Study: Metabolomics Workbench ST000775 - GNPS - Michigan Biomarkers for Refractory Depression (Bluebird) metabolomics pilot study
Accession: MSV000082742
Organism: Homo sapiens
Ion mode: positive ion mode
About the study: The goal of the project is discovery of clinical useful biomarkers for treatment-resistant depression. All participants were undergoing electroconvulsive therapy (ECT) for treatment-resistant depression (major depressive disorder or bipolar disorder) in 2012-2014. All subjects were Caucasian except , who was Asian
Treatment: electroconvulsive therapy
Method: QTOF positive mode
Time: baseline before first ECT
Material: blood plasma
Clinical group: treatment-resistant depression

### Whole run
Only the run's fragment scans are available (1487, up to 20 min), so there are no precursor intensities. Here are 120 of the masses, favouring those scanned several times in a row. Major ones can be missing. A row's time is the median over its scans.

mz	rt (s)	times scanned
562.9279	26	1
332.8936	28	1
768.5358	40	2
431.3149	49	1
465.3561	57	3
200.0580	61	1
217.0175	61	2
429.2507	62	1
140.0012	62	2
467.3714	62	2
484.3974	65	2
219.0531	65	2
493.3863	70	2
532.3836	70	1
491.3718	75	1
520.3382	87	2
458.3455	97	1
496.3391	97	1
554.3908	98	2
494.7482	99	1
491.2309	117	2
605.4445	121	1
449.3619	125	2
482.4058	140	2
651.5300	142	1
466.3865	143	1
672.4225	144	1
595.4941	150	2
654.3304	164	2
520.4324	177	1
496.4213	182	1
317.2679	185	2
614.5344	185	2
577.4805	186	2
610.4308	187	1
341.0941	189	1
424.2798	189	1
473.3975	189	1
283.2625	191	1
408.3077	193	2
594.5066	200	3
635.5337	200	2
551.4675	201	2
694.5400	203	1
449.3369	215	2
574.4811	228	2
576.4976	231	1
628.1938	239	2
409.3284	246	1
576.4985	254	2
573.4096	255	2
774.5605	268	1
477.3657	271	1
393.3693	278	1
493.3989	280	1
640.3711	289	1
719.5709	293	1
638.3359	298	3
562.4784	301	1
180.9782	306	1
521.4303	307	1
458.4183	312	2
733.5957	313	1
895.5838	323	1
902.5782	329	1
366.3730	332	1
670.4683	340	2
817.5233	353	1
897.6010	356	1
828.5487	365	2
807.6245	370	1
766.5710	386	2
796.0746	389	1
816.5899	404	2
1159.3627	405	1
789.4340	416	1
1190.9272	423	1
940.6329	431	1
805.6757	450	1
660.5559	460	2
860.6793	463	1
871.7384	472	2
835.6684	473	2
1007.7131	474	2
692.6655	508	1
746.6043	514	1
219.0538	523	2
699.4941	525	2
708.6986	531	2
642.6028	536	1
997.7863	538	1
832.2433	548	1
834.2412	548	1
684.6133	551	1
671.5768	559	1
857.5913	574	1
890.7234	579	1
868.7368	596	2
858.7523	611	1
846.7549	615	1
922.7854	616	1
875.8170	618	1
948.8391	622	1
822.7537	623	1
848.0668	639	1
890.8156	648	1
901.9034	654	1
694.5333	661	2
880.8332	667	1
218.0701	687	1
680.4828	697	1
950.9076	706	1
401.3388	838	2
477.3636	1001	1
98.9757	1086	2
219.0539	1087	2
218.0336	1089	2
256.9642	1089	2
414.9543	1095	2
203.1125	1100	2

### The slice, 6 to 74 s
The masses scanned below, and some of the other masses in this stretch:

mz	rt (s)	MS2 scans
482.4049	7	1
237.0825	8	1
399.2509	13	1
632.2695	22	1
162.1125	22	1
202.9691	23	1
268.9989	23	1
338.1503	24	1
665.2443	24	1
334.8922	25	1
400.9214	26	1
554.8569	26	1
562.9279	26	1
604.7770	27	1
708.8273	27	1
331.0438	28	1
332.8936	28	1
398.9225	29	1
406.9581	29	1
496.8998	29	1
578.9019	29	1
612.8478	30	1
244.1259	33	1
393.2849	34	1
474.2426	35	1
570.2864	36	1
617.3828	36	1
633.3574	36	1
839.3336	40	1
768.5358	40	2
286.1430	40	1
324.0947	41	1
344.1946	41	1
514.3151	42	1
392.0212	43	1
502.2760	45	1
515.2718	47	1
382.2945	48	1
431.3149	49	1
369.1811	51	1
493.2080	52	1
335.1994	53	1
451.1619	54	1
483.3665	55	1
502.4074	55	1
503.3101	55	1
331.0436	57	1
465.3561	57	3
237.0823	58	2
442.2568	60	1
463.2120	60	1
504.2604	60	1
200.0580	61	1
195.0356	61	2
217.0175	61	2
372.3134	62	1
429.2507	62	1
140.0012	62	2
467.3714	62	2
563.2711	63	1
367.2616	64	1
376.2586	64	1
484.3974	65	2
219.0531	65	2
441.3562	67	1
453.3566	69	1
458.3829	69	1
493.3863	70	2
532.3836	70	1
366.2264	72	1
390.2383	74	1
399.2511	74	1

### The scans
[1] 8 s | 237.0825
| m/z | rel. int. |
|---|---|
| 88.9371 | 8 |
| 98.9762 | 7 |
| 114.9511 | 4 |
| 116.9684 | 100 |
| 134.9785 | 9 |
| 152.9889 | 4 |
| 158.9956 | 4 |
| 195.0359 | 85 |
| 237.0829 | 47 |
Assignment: Reads as inorganic or metal-containing ion.

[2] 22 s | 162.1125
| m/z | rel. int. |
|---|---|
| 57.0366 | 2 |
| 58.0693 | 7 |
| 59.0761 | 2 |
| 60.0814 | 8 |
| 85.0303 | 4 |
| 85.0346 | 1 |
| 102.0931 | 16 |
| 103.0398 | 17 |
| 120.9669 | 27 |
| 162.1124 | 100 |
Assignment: Ion formula C7H16NO3+; adduct and structure open.

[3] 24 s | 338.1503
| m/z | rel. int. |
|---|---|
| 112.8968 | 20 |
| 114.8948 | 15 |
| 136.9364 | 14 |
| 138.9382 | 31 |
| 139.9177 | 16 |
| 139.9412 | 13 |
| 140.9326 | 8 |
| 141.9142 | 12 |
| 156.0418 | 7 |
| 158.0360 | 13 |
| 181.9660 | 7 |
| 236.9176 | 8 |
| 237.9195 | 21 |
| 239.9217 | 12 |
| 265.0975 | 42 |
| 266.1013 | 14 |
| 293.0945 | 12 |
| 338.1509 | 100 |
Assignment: [M+H]+ of C19H19N3O3; a weak lead is Zolpidem carboxylic acid, Cc1ccc2nc(-c3ccc(C(=O)O)cc3)c(CC(=O)N(C)C)n2c1 or something close to it.

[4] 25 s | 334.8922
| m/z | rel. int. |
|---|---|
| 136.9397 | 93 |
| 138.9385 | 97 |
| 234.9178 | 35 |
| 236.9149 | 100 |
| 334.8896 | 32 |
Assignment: Reads as inorganic or metal-containing ion.

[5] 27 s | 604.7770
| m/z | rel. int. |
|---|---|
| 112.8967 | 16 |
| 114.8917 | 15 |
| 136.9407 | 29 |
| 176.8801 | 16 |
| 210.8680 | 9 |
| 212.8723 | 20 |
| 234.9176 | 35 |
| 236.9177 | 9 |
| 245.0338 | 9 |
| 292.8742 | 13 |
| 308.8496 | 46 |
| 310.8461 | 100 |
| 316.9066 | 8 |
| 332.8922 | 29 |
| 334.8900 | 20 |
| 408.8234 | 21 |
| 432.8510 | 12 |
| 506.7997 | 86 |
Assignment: Reads as inorganic or metal-containing ion.

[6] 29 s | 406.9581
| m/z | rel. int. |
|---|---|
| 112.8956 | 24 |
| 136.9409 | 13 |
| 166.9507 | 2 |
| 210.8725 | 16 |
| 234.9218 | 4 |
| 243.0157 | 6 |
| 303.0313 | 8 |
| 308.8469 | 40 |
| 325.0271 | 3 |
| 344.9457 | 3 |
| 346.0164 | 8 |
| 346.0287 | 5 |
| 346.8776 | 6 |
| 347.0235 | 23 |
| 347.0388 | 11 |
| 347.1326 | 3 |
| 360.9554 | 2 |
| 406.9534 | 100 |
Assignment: Reads as inorganic or metal-containing ion.

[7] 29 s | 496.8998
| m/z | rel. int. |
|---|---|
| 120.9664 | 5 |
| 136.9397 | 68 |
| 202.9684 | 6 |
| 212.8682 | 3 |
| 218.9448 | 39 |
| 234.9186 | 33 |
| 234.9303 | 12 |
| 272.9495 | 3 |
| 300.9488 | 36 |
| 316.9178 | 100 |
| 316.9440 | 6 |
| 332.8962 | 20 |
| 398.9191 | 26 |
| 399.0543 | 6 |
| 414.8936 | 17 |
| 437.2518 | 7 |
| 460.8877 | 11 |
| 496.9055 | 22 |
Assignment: Reads as inorganic or metal-containing ion.

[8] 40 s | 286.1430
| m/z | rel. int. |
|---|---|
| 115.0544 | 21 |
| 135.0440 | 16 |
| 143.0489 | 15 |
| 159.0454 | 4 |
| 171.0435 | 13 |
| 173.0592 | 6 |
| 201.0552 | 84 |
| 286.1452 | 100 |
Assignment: Putatively Piperine (C17H19NO3, [M+H]+): C(=CC=CC(=O)N1CCCCC1)c1ccc2c(c1)OCO2.
Fragment ions:
- 115.0544 C9H7+
- 135.0440 C8H7O2+
- 143.0489 C10H7O+
- 159.0454 C10H7O2+
- 171.0435 C11H7O2+
- 173.0592 C11H9O2+ (piece *C=CC=Cc1ccc2c(c1)OCO2)
- 201.0552 C12H9O3+ (piece *C(=O)C=CC=Cc1ccc2c(c1)OCO2)
- 286.1452 C17H20NO3+ precursor

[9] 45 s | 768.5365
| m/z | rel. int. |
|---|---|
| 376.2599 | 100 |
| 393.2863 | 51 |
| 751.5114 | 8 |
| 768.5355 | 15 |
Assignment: Ion formula probably C42H70N7O6+. This ion alone may not settle the call.
Fragment ions:
- 376.2599 C21H34N3O3+
- 393.2863 C21H37N4O3+
- 751.5114 C42H67N6O6+
- 768.5355 C42H70N7O6+ precursor

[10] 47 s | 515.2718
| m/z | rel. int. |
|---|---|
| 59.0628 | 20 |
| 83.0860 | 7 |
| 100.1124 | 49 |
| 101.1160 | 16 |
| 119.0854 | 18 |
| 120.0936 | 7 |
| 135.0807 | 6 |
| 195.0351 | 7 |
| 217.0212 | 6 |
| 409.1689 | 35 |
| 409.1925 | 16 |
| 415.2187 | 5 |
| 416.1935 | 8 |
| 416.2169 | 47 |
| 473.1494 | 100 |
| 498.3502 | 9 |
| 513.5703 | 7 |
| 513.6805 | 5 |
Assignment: Low-mass fragments fit 119.0854 C9H11+, 100.1124 C6H14N+, 83.0860 C6H11+. No confident formula. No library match.

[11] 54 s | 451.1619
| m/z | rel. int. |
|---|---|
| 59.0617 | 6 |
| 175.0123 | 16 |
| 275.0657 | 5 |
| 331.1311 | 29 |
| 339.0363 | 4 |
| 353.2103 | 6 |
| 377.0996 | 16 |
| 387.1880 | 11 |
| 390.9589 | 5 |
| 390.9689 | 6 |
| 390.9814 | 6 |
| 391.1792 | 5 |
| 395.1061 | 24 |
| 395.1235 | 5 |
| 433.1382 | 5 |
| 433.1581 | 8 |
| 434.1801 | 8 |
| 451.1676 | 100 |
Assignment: Low-mass fragments fit 59.0617 C2H7N2+. No confident formula. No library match.

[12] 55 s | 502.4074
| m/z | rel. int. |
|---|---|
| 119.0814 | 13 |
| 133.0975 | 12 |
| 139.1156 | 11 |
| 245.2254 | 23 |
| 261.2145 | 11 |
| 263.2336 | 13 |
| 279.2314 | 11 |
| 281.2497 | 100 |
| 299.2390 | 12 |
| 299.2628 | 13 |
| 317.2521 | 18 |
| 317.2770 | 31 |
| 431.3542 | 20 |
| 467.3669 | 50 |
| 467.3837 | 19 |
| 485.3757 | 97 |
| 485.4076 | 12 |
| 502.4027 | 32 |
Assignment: Low-mass fragments fit 133.0975 C5H13N2O2+, 119.0814 C4H11N2O2+. No confident formula. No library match.

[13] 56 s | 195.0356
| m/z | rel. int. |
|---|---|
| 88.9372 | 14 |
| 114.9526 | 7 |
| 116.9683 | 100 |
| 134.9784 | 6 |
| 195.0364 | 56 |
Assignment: Reads as inorganic or metal-containing ion.

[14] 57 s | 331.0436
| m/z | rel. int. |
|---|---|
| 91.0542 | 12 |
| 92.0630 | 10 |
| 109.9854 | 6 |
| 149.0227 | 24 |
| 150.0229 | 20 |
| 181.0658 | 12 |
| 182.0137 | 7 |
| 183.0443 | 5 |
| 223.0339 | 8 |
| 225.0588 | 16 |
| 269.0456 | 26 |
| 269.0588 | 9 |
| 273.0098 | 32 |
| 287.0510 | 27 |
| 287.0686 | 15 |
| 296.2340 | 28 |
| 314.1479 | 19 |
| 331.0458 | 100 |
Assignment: Low-mass fragments fit 91.0542 C7H7+. Commonly read as 91.0542 (benzyl or tropylium), though other structures fit. No confident formula. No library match.

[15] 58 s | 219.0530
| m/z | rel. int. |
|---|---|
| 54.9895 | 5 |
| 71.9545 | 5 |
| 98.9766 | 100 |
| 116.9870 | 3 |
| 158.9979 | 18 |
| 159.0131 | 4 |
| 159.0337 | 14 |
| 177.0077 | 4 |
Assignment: Reads as metal adduct ion.

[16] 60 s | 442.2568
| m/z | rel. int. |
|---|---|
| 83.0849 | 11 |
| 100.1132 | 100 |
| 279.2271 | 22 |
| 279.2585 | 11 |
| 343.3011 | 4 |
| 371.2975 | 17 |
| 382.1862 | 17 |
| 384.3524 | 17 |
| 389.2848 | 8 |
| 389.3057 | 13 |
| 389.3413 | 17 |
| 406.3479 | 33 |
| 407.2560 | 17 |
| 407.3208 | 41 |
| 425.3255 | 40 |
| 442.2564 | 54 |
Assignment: Low-mass fragments fit 100.1132 C6H14N+, 83.0849 C6H11+. No confident formula. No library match.

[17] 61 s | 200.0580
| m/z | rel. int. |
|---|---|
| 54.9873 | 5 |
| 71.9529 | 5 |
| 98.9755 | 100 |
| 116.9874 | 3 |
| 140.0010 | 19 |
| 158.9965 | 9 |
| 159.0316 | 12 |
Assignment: Reads as calcium adduct ion (CaC7H14NO3+).

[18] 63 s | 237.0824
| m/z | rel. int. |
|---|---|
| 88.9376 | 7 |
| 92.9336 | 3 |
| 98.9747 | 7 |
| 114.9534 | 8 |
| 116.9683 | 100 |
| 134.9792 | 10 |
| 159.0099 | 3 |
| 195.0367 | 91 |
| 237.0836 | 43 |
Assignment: Reads as inorganic or metal-containing ion.

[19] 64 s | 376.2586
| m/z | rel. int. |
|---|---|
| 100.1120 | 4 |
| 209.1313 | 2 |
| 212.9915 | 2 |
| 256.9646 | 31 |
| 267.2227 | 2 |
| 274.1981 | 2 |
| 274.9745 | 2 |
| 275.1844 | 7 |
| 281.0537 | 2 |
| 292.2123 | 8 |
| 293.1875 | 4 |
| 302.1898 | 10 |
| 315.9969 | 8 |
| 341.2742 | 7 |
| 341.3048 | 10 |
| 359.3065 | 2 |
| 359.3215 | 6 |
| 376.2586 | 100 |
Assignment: Ion formula probably C21H34N3O3+. This spectrum alone may not be enough to confirm it.

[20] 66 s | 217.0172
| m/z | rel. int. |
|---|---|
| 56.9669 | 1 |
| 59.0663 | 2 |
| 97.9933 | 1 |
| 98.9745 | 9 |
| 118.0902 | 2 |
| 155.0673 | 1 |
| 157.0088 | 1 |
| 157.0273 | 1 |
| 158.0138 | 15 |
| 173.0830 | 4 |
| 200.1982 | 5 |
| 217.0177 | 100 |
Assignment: Reads as iron adduct ion (FeC10H11NO+).

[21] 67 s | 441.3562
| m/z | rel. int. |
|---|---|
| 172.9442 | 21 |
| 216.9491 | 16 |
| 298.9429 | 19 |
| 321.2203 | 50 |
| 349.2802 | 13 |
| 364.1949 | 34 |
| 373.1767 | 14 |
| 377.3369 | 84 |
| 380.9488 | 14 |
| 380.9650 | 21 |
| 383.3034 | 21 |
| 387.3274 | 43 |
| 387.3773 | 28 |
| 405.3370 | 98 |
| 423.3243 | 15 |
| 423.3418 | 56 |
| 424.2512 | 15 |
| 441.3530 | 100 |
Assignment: Neutral losses: 2 H2O to 405.3370, 3 H2O to 387.3274. No confident formula. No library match.

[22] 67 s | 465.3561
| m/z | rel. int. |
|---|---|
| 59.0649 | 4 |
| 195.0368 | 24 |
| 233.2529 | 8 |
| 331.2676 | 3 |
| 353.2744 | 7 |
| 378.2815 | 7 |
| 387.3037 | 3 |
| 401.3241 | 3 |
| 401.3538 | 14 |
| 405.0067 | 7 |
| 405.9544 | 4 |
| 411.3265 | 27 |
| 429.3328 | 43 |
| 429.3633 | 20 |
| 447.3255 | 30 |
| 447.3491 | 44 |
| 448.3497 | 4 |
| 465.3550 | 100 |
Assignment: Neutral losses: H2O to 447.3491, 3 H2O to 411.3265. No confident formula. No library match.

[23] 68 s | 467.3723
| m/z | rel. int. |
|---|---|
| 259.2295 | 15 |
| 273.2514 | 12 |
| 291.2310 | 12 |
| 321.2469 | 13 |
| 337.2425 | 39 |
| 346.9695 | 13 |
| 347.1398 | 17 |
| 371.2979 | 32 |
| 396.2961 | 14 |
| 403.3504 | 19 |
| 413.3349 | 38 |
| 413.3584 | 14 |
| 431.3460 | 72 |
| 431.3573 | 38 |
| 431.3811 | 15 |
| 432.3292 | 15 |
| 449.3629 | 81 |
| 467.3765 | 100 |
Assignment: Ion formula probably C28H51O5+.

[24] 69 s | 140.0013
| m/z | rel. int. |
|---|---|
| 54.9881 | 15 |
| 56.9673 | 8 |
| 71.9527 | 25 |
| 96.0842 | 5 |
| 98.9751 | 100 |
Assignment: Reads as inorganic or metal-containing ion.

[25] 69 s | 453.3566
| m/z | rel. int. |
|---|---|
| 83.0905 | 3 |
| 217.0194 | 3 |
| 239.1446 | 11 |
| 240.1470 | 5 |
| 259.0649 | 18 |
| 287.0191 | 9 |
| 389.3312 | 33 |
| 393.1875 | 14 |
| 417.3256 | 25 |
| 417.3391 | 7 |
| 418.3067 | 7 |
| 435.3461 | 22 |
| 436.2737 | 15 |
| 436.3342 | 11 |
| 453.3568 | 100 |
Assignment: Neutral losses: NH3 to 436.3342, H2O to 435.3461, 2 H2O to 417.3391. No confident formula. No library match.

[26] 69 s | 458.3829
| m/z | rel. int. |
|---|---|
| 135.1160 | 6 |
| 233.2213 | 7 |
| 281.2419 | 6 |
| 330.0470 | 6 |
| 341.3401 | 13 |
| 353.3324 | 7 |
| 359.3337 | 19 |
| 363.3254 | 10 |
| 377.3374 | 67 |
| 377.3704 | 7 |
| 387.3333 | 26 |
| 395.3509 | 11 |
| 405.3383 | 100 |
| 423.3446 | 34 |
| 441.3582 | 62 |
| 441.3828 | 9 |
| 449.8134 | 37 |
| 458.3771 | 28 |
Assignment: Ion formula probably C26H52NO5+.
Fragment ions:
- 341.3401 C22H45O2+
- 359.3337 C25H43O+
- 363.3254 C24H43O2+
- 395.3509 C25H47O3+
- 405.3383 C26H45O3+
- 441.3582 C26H49O5+

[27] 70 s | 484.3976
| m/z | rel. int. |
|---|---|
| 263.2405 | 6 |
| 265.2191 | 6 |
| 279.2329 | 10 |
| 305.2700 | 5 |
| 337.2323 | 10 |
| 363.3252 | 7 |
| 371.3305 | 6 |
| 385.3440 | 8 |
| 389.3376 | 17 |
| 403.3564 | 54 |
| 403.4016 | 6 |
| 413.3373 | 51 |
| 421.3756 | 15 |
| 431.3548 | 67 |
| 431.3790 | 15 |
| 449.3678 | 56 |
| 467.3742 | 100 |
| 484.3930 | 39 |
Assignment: Ion formula probably C28H54NO5+. This ion alone may not settle the call.
Fragment ions:
- 279.2329 C18H31O2+
- 305.2700 C17H37O4+
- 363.3252 C24H43O2+
- 371.3305 C26H43O+
- 403.3564 C27H47O2+
- 431.3548 C28H47O3+
- 431.3790 C28H49NO2+•
- 467.3742 C28H51O5+

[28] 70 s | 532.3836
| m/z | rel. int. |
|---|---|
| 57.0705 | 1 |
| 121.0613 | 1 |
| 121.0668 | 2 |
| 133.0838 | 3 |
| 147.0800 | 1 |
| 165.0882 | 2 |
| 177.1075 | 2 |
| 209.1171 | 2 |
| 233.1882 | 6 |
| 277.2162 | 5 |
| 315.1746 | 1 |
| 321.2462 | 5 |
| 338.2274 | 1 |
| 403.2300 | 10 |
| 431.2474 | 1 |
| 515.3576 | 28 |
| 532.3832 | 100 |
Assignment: [M+NH4]+ of C28H50O8; best candidate, uncertain: CC(C)(C)CC(C)(C)c1ccc(OCCOCCOCCOCCOCCOCCOCCO)cc1. Class: Benzene and substituted derivatives. This scan alone may not settle the call.
Fragment ions:
- 147.0800 C10H11O+
- 209.1171 C12H17O3+
- 277.2162 C18H29O2+
- 515.3576 C28H51O8+
- 532.3832 C28H54NO8+ precursor
Ranked candidates for C28H50O8 [M+NH4]+:
- CC(C)(C)CC(C)(C)c1ccc(OCCOCCOCCOCCOCCOCCOCCO)cc1 0.67
- CCCCCC(C)(C)c1ccc(OCCOCCOCCOCCOCCOCCOCCO)cc1 0.04
- none of these 0.29

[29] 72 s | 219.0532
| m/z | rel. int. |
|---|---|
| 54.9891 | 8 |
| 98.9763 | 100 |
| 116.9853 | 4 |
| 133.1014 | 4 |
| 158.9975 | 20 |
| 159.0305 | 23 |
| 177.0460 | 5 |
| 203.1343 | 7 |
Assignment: Reads as metal adduct ion.

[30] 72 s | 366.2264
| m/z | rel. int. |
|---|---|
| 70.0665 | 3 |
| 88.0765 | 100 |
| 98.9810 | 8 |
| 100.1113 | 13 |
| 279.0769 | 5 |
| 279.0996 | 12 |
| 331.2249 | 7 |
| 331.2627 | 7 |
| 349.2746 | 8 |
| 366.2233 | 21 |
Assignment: Low-mass fragments fit 100.1113 C6H14N+, 88.0765 C4H10NO+. Formula candidates: C20H32NO5+ 0.22. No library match.

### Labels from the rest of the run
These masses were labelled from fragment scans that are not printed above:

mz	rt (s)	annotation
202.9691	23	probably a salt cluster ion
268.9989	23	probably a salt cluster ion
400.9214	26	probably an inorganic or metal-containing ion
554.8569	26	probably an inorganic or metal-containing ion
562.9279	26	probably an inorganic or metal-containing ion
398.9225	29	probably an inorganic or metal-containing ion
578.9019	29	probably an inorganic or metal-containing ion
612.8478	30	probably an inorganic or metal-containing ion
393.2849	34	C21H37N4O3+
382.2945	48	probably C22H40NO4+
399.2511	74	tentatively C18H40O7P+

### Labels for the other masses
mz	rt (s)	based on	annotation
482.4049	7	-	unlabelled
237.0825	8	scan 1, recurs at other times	probably an inorganic or metal-containing ion (perhaps background, or a peak's tail)
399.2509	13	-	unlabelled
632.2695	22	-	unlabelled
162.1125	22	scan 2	probably C7H16NO3+
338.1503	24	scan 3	tentatively Zolpidem carboxylic acid or an isomer, C19H19N3O3 [M+H]+
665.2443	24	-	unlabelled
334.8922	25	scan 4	probably an inorganic or metal-containing ion
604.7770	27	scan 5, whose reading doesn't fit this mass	unlabelled
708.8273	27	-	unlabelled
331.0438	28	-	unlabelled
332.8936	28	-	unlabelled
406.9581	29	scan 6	probably an inorganic or metal-containing ion
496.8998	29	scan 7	probably an inorganic or metal-containing ion
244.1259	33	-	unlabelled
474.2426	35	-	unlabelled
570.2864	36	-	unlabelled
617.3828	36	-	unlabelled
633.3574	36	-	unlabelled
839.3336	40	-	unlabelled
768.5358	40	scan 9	tentatively C42H70N7O6+
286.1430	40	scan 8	putatively Piperine, C17H19NO3 [M+H]+
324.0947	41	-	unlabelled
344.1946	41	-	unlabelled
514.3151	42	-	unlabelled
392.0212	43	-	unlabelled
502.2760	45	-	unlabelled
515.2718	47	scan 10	unlabelled
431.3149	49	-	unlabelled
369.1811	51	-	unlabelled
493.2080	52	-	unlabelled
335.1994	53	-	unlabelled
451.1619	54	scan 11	unlabelled
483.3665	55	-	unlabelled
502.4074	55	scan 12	unlabelled
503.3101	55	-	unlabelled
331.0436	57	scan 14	unlabelled
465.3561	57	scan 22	unlabelled
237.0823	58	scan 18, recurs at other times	probably an inorganic or metal-containing ion (perhaps background, or a peak's tail)
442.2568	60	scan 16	unlabelled
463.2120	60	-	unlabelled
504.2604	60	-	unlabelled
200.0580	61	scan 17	probably a calcium adduct ion
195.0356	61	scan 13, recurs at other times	probably an inorganic or metal-containing ion (perhaps background, or a peak's tail)
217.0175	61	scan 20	probably an iron adduct ion
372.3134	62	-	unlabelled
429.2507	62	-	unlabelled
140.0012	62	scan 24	probably an inorganic or metal-containing ion
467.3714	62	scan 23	tentatively C28H51O5+
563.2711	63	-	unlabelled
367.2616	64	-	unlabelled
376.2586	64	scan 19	tentatively C21H34N3O3+
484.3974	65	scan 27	tentatively C28H54NO5+
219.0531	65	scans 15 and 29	probably a metal adduct ion
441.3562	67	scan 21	unlabelled
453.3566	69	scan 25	unlabelled
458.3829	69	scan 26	tentatively C26H52NO5+
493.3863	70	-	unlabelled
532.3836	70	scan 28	tentatively CC(C)(C)CC(C)(C)c1ccc(OCCOCCOCCOCCOCCOCCOCCO)cc1, C28H50O8 [M+NH4]+, usually a lab contaminant
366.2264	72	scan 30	unlabelled
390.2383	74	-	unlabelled